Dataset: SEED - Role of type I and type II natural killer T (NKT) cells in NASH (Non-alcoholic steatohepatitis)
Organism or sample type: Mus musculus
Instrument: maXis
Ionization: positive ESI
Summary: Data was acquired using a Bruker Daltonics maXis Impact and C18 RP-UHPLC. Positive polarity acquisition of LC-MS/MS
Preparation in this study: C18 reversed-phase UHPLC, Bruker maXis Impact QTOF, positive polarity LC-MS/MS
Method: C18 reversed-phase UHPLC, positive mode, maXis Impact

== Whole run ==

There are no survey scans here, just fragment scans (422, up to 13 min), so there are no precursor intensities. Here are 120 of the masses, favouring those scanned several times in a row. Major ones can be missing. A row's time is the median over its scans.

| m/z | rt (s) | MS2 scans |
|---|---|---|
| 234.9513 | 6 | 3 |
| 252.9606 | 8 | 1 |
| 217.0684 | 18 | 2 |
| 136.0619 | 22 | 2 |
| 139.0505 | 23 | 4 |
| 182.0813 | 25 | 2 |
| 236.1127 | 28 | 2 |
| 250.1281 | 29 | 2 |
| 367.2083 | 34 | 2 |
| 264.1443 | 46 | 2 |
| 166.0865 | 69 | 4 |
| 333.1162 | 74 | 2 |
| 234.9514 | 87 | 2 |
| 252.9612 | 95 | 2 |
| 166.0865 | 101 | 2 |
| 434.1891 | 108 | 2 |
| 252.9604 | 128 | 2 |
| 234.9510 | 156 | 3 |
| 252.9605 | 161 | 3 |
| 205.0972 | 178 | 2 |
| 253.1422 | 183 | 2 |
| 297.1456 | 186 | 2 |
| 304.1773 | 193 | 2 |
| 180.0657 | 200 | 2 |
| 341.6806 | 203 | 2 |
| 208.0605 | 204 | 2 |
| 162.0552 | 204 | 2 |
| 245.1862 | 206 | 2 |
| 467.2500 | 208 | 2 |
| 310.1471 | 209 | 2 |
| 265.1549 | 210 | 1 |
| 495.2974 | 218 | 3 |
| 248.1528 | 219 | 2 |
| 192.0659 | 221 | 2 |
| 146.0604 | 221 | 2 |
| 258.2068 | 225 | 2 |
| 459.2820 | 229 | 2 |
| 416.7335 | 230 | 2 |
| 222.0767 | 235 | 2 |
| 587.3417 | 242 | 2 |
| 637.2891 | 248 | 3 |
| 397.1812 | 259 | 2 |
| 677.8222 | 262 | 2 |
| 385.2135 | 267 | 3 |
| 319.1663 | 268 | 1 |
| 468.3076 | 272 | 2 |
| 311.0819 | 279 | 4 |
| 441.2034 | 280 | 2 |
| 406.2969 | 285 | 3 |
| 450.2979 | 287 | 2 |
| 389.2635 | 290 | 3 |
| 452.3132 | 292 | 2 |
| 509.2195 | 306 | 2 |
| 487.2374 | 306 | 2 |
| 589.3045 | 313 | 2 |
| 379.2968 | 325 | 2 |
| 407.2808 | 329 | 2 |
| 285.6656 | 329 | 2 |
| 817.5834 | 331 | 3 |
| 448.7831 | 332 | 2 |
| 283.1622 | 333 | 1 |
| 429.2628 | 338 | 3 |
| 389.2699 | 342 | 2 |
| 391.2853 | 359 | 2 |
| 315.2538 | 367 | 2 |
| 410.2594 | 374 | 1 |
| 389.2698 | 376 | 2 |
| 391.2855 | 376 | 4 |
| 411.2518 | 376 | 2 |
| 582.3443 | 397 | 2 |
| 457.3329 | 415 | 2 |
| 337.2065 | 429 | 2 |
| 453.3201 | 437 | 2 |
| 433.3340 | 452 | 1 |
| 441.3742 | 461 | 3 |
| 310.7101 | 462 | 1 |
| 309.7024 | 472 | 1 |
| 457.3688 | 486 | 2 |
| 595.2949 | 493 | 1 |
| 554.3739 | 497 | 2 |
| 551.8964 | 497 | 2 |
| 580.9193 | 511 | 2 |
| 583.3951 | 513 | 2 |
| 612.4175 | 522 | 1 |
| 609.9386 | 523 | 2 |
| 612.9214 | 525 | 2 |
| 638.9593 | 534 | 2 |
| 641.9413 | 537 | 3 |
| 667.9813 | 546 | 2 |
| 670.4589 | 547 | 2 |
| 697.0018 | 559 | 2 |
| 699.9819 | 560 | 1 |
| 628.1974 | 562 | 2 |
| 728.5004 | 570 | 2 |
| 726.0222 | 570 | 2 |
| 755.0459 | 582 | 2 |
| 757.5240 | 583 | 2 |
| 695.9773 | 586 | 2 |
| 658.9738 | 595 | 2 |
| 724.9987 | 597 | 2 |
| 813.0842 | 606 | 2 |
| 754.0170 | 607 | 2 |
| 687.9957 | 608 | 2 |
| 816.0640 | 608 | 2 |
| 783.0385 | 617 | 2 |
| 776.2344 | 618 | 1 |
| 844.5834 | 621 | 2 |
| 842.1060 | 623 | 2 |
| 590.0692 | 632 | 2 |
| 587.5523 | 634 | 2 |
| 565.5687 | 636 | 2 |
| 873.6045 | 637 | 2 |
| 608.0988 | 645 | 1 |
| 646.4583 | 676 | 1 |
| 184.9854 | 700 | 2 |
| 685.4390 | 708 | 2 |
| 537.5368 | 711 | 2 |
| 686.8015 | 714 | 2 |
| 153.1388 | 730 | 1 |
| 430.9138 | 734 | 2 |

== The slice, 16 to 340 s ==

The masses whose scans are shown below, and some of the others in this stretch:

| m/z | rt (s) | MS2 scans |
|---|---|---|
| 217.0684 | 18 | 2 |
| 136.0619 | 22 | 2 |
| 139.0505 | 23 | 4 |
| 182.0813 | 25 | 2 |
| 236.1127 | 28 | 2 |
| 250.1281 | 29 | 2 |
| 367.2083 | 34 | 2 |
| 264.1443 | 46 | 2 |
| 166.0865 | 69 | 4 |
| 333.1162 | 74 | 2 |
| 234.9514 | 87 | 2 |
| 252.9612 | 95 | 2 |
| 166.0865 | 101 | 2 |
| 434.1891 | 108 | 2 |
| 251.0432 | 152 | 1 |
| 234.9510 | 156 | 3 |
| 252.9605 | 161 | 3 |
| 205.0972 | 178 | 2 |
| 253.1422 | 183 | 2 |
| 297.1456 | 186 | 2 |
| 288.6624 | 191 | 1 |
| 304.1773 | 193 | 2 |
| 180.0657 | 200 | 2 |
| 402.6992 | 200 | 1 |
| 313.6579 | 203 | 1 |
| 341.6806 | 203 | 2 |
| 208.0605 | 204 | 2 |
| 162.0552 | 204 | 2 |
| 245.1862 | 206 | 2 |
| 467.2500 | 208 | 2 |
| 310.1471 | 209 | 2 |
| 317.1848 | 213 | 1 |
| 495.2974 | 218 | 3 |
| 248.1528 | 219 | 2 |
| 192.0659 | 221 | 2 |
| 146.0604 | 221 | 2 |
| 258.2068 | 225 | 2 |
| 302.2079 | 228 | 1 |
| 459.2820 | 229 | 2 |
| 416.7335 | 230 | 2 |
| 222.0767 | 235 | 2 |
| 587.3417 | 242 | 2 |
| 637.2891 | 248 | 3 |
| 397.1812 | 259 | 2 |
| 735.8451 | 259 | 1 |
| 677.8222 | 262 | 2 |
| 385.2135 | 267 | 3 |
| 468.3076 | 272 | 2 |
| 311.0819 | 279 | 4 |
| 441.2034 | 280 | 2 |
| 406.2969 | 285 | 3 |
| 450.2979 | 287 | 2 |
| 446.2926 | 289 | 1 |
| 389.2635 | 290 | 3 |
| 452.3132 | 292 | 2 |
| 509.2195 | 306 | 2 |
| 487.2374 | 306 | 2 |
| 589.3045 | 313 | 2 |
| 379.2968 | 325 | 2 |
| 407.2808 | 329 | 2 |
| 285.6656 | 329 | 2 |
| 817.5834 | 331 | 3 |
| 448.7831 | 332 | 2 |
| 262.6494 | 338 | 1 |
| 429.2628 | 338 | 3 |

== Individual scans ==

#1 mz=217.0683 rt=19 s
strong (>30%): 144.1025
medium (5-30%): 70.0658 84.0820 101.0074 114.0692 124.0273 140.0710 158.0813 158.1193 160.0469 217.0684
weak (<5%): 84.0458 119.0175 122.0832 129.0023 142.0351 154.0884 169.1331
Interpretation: Small ions: 140.0710 C7H10NO2+, 70.0658 C4H8N+. No formula scored well. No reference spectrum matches.

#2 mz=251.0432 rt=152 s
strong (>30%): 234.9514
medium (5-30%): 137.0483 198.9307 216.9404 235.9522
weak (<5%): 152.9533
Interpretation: Reads as inorganic or metal-containing ion. Estimated probability 0.80.

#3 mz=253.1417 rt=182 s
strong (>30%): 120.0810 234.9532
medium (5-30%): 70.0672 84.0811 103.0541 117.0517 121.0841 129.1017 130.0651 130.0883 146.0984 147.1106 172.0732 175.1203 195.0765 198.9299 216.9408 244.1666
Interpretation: Small ions: 130.0651 C9H8N+, 120.0810 C8H10N+, 103.0541 C8H7+, 84.0811 C5H10N+. Commonly read as 120.0810 (phenylalanine immonium), though other structures fit. No formula scored well. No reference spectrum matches.

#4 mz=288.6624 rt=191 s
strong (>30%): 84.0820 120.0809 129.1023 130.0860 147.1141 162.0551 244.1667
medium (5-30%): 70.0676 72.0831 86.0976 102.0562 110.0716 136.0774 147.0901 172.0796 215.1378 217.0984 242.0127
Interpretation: No formula scored well. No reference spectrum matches.

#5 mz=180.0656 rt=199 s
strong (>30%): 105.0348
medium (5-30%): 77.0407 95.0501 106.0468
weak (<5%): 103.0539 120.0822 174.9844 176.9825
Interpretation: Composition C9H10NO3+; not identified further. Estimated probability 0.98. Class: Benzene and substituted derivatives. A better scan would help confirm this.
Peak assignments: 95.0501 = C6H7O+ loss of C3H3NO2 | 105.0348 = C7H5O+ loss of C2H5NO2

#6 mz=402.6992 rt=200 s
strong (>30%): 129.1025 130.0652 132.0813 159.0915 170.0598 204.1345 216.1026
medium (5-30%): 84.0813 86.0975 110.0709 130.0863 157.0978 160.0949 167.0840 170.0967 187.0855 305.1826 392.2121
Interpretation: Small ions: 170.0967 C12H12N+, 157.0978 C7H13N2O2+, 132.0813 C9H10N+, 130.0652 C9H8N+, 84.0813 C5H10N+. Commonly read as 130.0652 (indole methylene), 84.0813 (lysine or pipecolate immonium), though other structures fit. No formula scored well. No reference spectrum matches.

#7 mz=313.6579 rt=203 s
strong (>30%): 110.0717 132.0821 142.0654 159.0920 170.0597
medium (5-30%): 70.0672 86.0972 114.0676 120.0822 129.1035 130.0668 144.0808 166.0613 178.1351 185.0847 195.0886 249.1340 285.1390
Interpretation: Small ions: 110.0717 C5H8N3+, 86.0972 C5H12N+. Commonly read as 110.0717 (histidine immonium), 86.0972 (leucine or isoleucine immonium), though other structures fit. No formula scored well. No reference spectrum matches.

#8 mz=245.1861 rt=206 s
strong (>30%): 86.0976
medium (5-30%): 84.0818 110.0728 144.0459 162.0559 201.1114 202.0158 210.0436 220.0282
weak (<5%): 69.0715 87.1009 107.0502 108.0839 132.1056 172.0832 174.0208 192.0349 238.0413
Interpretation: Ion C12H25N2O3+, likely [M+H]+ of C12H24N2O3; structure open. Estimated probability 0.97. Class: Carboxylic acids and derivatives.
Peak assignments: 84.0818 = C5H10N+ | 86.0976 = C5H12N+ | 107.0502 = C7H7O+
Candidates for C12H24N2O3 [M+H]+, with the chance of each: 0.11 Isoleucylisoleucine, CCC(C)C(N)C(=O)NC(C(=O)O)C(C)CC | 0.04 H-Leu-Ile-OH, CCC(C)C(NC(=O)C(N)CC(C)C)C(=O)O | 0.85 something else

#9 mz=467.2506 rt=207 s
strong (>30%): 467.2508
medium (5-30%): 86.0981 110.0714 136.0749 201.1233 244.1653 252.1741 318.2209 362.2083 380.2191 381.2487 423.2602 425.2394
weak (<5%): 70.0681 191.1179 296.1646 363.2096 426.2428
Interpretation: Mass differences fit C2H2O to 425.2394, CO2 to 423.2602. Small ions: 110.0714 C5H8N3+. Commonly read as 110.0714 (histidine immonium), though other structures fit. Tentative formulas, best first: C22H35N4O7+, score 0.17. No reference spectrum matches.

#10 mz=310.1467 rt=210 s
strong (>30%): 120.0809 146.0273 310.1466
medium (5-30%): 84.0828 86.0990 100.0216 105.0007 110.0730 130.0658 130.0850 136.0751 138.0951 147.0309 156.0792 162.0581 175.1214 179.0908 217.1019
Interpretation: Ion formula probably C16H24NO3S+. A better scan would help confirm this. Estimated probability 0.66.
Peak assignments: 100.0216 = C4H6NS+ | 105.0007 = C3H5O2S+ | 120.0809 = C8H10N+ | 130.0658 = C9H8N+ | 146.0273 = C5H8NO2S+ | 162.0581 = C6H12NO2S+ | 310.1466 = C16H24NO3S+ precursor
Candidates for C16H23NO3S [M+H]+, with the chance of each: 0.21 CCC(C)(C)c1ccc(OCC2NC(C(=O)O)CS2)cc1 | 0.04 Cc1ccc(C(C)(C)C)c(OCC2NC(C(=O)O)CS2)c1 | 0.75 something else

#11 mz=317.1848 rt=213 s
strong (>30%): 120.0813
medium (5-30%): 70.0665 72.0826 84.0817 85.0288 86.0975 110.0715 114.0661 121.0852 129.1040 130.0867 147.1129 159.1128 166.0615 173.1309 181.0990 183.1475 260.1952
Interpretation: Small ions: 147.1129 C6H15N2O2+, 130.0867 C6H12NO2+, 120.0813 C8H10N+, 114.0661 C4H8N3O+, 110.0715 C5H8N3+, 86.0975 C5H12N+, 85.0288 C4H5O2+, 84.0817 C5H10N+. Commonly read as 120.0813 (phenylalanine immonium), 86.0975 (leucine or isoleucine immonium), though other structures fit. No formula scored well. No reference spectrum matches.

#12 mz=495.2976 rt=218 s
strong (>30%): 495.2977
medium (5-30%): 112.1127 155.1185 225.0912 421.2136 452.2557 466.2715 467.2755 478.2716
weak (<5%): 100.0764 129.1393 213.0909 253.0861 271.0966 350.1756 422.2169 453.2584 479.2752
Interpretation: Ion C28H39N4O4+, likely [M+H]+ of C28H38N4O4; structure open. Estimated probability 0.77. Class: Macrolactams.
Peak assignments: 100.0764 = C5H10NO+ | 112.1127 = C7H14N+ | 129.1393 = C7H17N2+ | 155.1185 = C8H15N2O+ | 225.0912 = C15H13O2+ | 253.0861 = C16H13O3+ | 271.0966 = C16H15O4+ | 350.1756 = C22H24NO3+ | 421.2136 = C25H29N2O4+ loss of C3H10N2 | 452.2557 = C26H34N3O4+ loss of C2H5N | 466.2715 = C27H36N3O4+ loss of CH3N | 478.2716 = C28H36N3O4+ loss of NH3 | 495.2977 = C28H39N4O4+ precursor
Candidates for C28H38N4O4 [M+H]+, with the chance of each: 0.17 O=C1CC2NCCCNCCCCN(CCCN1)C(=O)CCc1ccc(O)c(c1)Oc1ccc2cc1 (in silico) | 0.83 something else

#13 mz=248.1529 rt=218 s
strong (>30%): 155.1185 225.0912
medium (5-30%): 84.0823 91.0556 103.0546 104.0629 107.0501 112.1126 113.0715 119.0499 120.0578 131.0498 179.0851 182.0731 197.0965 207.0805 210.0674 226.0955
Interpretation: Small ions: 155.1185 C8H15N2O+, 113.0715 C5H9N2O+, 112.1126 C7H14N+. No formula scored well. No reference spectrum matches.

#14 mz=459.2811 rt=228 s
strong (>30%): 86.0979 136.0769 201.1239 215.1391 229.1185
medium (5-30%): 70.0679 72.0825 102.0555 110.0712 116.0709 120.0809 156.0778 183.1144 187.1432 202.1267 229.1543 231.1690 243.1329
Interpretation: Ion C21H39N4O7+, likely [M+H]+ of C21H38N4O7; structure open. Estimated probability 0.86.
Peak assignments: 102.0555 = C4H8NO2+ | 110.0712 = C5H8N3+ | 116.0709 = C5H10NO2+ | 120.0809 = C8H10N+ | 136.0769 = C8H10NO+ | 156.0778 = C6H10N3O2+ | 183.1144 = C9H15N2O2+ | 201.1239 = C9H17N2O3+ | 215.1391 = C10H19N2O3+ | 229.1185 = C10H17N2O4+

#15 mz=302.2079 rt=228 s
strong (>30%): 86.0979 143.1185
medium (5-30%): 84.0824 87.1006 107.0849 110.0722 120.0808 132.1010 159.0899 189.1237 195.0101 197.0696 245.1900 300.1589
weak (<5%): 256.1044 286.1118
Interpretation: Ion formula probably C14H28N3O4+. A better scan would help confirm this.

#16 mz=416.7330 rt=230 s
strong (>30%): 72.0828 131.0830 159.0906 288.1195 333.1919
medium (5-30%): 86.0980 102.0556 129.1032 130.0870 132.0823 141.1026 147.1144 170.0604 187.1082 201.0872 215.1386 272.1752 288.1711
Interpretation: Small ions: 141.1026 C7H13N2O+, 130.0870 C6H12NO2+, 129.1032 C6H13N2O+, 102.0556 C4H8NO2+. No formula scored well. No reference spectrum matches.

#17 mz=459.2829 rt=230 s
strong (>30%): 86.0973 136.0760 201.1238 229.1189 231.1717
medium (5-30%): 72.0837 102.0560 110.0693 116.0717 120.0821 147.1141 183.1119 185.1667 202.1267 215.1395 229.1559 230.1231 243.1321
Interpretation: Ion C21H39N4O7+, likely [M+H]+ of C21H38N4O7; structure open. Estimated probability 0.86.
Peak assignments: 86.0973 = C5H12N+ | 102.0560 = C4H8NO2+ | 116.0717 = C5H10NO2+ | 120.0821 = C8H10N+ | 136.0760 = C8H10NO+ | 147.1141 = C6H15N2O2+ | 201.1238 = C9H17N2O3+ | 215.1395 = C10H19N2O3+ | 229.1189 = C10H17N2O4+ | 229.1559 = C11H21N2O3+ | 231.1717 = C11H23N2O3+

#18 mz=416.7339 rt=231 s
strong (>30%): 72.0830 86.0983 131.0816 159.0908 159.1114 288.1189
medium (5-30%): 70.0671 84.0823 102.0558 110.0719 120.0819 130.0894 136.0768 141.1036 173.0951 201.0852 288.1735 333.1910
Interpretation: Small ions: 136.0768 C8H10NO+, 131.0816 C5H11N2O2+, 120.0819 C8H10N+, 110.0719 C5H8N3+, 102.0558 C4H8NO2+. Commonly read as 120.0819 (phenylalanine immonium), 110.0719 (histidine immonium), though other structures fit. No formula scored well. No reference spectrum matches.

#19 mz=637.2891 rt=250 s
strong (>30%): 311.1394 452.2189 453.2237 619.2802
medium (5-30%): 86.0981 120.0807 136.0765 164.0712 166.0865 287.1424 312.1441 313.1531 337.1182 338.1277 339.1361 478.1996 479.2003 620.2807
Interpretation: Ion C33H41N4O9+, likely [M+H]+ of C33H40N4O9; structure open. Estimated probability 0.90.
Peak assignments: 120.0807 = C8H10N+ | 136.0765 = C8H10NO+ | 164.0712 = C9H10NO2+ | 166.0865 = C9H12NO2+ | 287.1424 = C19H17N3+• | 311.1394 = C18H19N2O3+ | 337.1182 = C19H17N2O4+ | 338.1277 = C19H18N2O4+• | 339.1361 = C19H19N2O4+ | 452.2189 = C25H30N3O5+ | 478.1996 = C26H28N3O6+ | 479.2003 = C30H27N2O4+ | 619.2802 = C33H39N4O8+ loss of H2O
Candidates for C33H40N4O9 [M+H]+, with the chance of each: 0.06 CC1=C(CCC(=O)O)C(=Cc2[nH]c(CC3NC(=O)C(C(O)CO)=C3C)c(C)c2CCC(=O)O)N=C1C=C1NC(=O)C(C)=C1CCO (in silico) | 0.04 Cc1c(C=O)[nH]c(Cc2[nH]c3c(c2C)C(=O)C(C(=O)O)C3c2[nH]c(CC3NC(=O)C(CO)C3C)c(C)c2CCC(=O)O)c1CCO (in silico) | 0.90 something else

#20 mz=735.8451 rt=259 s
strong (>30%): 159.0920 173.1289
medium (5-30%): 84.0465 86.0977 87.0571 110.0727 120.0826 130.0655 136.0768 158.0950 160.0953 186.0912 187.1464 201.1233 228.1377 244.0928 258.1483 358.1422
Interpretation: Small ions: 159.0920 C10H11N2+, 136.0768 C8H10NO+, 130.0655 C9H8N+. Commonly read as 159.0920 (tryptophan immonium), 136.0768 (tyrosine immonium), 130.0655 (indole methylene), though other structures fit. No formula scored well. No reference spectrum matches.

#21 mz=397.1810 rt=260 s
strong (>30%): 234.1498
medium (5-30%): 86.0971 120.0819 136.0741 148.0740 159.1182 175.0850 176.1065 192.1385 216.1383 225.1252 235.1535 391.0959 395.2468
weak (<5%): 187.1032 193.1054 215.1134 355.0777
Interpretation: Ion formula probably C19H29N2O5S+. Estimated probability 0.81. Class: Carboxylic acids and derivatives.
Peak assignments: 86.0971 = C5H12N+ | 120.0819 = C8H10N+ | 159.1182 = C12H15+ | 192.1385 = C12H18NO+ | 193.1054 = C12H17S+ | 216.1383 = C14H18NO+ | 225.1252 = C11H17N2O3+ | 234.1498 = C14H20NO2+

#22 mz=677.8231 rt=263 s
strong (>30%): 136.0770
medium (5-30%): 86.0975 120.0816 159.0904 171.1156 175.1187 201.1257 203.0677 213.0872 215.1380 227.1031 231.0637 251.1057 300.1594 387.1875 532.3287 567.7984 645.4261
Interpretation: Small ions: 120.0816 C8H10N+, 86.0975 C5H12N+. Commonly read as 120.0816 (phenylalanine immonium), 86.0975 (leucine or isoleucine immonium), though other structures fit. No formula scored well. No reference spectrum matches.

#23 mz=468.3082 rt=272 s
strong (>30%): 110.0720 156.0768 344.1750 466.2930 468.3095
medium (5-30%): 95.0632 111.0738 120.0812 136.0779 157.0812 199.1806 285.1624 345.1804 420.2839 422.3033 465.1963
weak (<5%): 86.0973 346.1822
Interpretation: Tentative formulas, best first: C24H42N3O6+, score 0.52. Top candidate: [M+H]+ of C24H41N3O6. Under C24H42N3O6+: assigned ions: 422.3033 C23H40N3O4+, 199.1806 C11H23N2O+, 156.0768 C6H10N3O2+, 120.0812 C8H10N+, 110.0720 C5H8N3+, 86.0973 C5H12N+. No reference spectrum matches.

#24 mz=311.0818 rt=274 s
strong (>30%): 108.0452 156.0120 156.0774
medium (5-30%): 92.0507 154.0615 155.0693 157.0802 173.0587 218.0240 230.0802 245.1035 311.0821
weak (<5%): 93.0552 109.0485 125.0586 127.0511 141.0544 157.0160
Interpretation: Likely Sulfadimethoxine, COc1cc(NS(=O)(=O)c2ccc(N)cc2)nc(OC)n1 (C12H14N4O4S, [M+H]+). Estimated probability 0.79. Class: Benzene and substituted derivatives.
Peak assignments: 92.0507 = C6H6N+ (piece *c1ccc(N)cc1) | 108.0452 = C6H6NO+ | 154.0615 = C6H8N3O2+ (piece *Nc1cc(OC)nc(OC)n1) | 156.0120 = C6H6NO2S+ (piece *S(=O)(=O)c1ccc(N)cc1) | 156.0774 = C6H10N3O2+ (piece *Nc1cc(OC)nc(OC)n1) | 218.0240 = C6H8N3O4S+ (piece *S(=O)(=O)Nc1cc(OC)nc(OC)n1) | 245.1035 = C12H13N4O2+ loss of H2O2S | 311.0821 = C12H15N4O4S+ precursor
Candidates for C12H14N4O4S [M+H]+, with the chance of each: 0.79 Sulfadimethoxine, COc1cc(NS(=O)(=O)c2ccc(N)cc2)nc(OC)n1 | 0.09 sulphamoprine, COc1cc(OC)nc(NS(=O)(=O)c2ccc(N)cc2)n1 | 0.05 Sulfadoxine, COc1ncnc(NS(=O)(=O)c2ccc(N)cc2)c1OC | 0.07 something else

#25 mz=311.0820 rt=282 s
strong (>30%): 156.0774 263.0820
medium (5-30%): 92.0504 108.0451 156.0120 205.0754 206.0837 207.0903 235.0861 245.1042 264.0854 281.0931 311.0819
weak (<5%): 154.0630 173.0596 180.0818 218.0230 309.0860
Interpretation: Composition C12H15N4O4S+; not identified further.

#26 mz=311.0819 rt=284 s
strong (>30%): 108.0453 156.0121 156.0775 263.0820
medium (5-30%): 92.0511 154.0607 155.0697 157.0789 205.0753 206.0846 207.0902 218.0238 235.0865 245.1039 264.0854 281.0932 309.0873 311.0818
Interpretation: Composition C12H15N4O4S+; not identified further. Estimated probability 1.00. Class: Benzene and substituted derivatives.
Peak assignments: 108.0453 = C6H6NO+ | 154.0607 = C6H8N3O2+ | 156.0121 = C6H6NO2S+ | 156.0775 = C6H10N3O2+ | 218.0238 = C6H8N3O4S+ loss of C6H7N | 245.1039 = C12H13N4O2+ loss of H2O2S | 311.0818 = C12H15N4O4S+ precursor

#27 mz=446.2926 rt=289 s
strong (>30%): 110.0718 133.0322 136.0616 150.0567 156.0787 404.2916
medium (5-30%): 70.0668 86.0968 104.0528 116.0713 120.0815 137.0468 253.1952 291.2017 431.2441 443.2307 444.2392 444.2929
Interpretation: Ion formula probably C26H40NO5+. This ion alone may not settle the call.

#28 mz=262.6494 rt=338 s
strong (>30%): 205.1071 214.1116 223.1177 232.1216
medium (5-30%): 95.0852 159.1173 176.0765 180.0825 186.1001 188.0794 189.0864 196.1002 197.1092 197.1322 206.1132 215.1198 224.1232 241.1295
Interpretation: No formula scored well. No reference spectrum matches.

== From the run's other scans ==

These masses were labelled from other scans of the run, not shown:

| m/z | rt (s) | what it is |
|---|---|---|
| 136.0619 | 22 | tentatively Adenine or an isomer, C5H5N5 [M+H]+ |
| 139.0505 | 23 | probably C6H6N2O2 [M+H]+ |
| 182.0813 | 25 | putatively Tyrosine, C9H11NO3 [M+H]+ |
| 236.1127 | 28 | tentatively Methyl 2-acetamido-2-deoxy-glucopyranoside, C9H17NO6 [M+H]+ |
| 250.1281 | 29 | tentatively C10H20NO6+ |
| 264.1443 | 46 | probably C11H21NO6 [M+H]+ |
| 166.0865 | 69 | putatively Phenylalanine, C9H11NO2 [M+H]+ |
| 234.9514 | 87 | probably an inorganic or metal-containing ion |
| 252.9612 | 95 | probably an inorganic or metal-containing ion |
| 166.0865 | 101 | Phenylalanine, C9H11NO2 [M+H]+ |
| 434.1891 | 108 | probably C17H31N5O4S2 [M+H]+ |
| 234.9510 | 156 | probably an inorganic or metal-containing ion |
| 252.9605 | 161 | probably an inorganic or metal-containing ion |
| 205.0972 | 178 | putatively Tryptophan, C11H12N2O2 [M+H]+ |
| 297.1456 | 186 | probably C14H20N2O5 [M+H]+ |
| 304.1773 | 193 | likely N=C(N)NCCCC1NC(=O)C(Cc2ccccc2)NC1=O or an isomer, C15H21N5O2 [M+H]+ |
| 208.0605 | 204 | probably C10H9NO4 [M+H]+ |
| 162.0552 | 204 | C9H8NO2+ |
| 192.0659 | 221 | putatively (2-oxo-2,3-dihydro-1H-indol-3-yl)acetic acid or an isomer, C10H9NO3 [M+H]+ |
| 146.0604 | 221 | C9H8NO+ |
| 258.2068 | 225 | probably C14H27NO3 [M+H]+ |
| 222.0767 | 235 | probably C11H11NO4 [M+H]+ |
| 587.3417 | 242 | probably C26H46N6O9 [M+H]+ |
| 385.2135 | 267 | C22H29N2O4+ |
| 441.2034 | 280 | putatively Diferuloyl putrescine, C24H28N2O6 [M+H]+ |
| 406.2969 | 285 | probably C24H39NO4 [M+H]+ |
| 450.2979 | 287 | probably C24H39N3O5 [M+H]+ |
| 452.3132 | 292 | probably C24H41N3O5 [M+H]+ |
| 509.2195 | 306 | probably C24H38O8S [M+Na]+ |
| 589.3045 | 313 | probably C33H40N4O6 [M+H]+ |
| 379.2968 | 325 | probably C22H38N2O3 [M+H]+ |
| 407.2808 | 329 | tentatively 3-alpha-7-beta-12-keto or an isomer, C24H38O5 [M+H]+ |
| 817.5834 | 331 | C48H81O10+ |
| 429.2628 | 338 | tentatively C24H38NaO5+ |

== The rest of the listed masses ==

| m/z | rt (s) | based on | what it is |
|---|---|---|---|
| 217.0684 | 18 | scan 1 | unknown |
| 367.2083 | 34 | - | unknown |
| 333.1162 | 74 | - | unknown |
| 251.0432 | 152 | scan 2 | probably an inorganic or metal-containing ion |
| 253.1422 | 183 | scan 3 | unknown |
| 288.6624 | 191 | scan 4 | unknown |
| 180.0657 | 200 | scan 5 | probably C9H10NO3+ |
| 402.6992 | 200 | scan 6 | unknown |
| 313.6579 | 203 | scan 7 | unknown |
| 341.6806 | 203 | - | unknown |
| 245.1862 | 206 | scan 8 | probably C12H24N2O3 [M+H]+ |
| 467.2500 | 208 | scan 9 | unknown |
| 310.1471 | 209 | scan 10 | tentatively C16H24NO3S+ |
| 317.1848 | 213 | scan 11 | unknown |
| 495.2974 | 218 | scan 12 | probably C28H38N4O4 [M+H]+ |
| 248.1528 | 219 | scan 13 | unknown |
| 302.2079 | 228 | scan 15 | tentatively C14H28N3O4+ |
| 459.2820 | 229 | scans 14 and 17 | probably C21H38N4O7 [M+H]+ |
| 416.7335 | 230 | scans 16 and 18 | unknown |
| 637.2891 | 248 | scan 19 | probably C33H40N4O9 [M+H]+ |
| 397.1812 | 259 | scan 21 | tentatively C19H29N2O5S+ |
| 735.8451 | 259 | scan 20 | unknown |
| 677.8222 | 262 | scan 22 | unknown |
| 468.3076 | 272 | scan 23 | unknown |
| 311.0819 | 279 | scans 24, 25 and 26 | likely Sulfadimethoxine, C12H14N4O4S [M+H]+, often an added standard |
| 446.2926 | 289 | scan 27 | tentatively C26H40NO5+ |
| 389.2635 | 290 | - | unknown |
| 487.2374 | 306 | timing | probably [M+H]+ of the molecule that gives 509.2195 (C24H38O8S) |
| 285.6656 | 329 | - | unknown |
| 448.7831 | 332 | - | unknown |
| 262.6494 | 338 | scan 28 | unknown |

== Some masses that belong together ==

- At 306 s, 2 masses probably come from one molecule, C24H38O8S: 509.2195 [M+Na]+ and 487.2374 [M+H]+.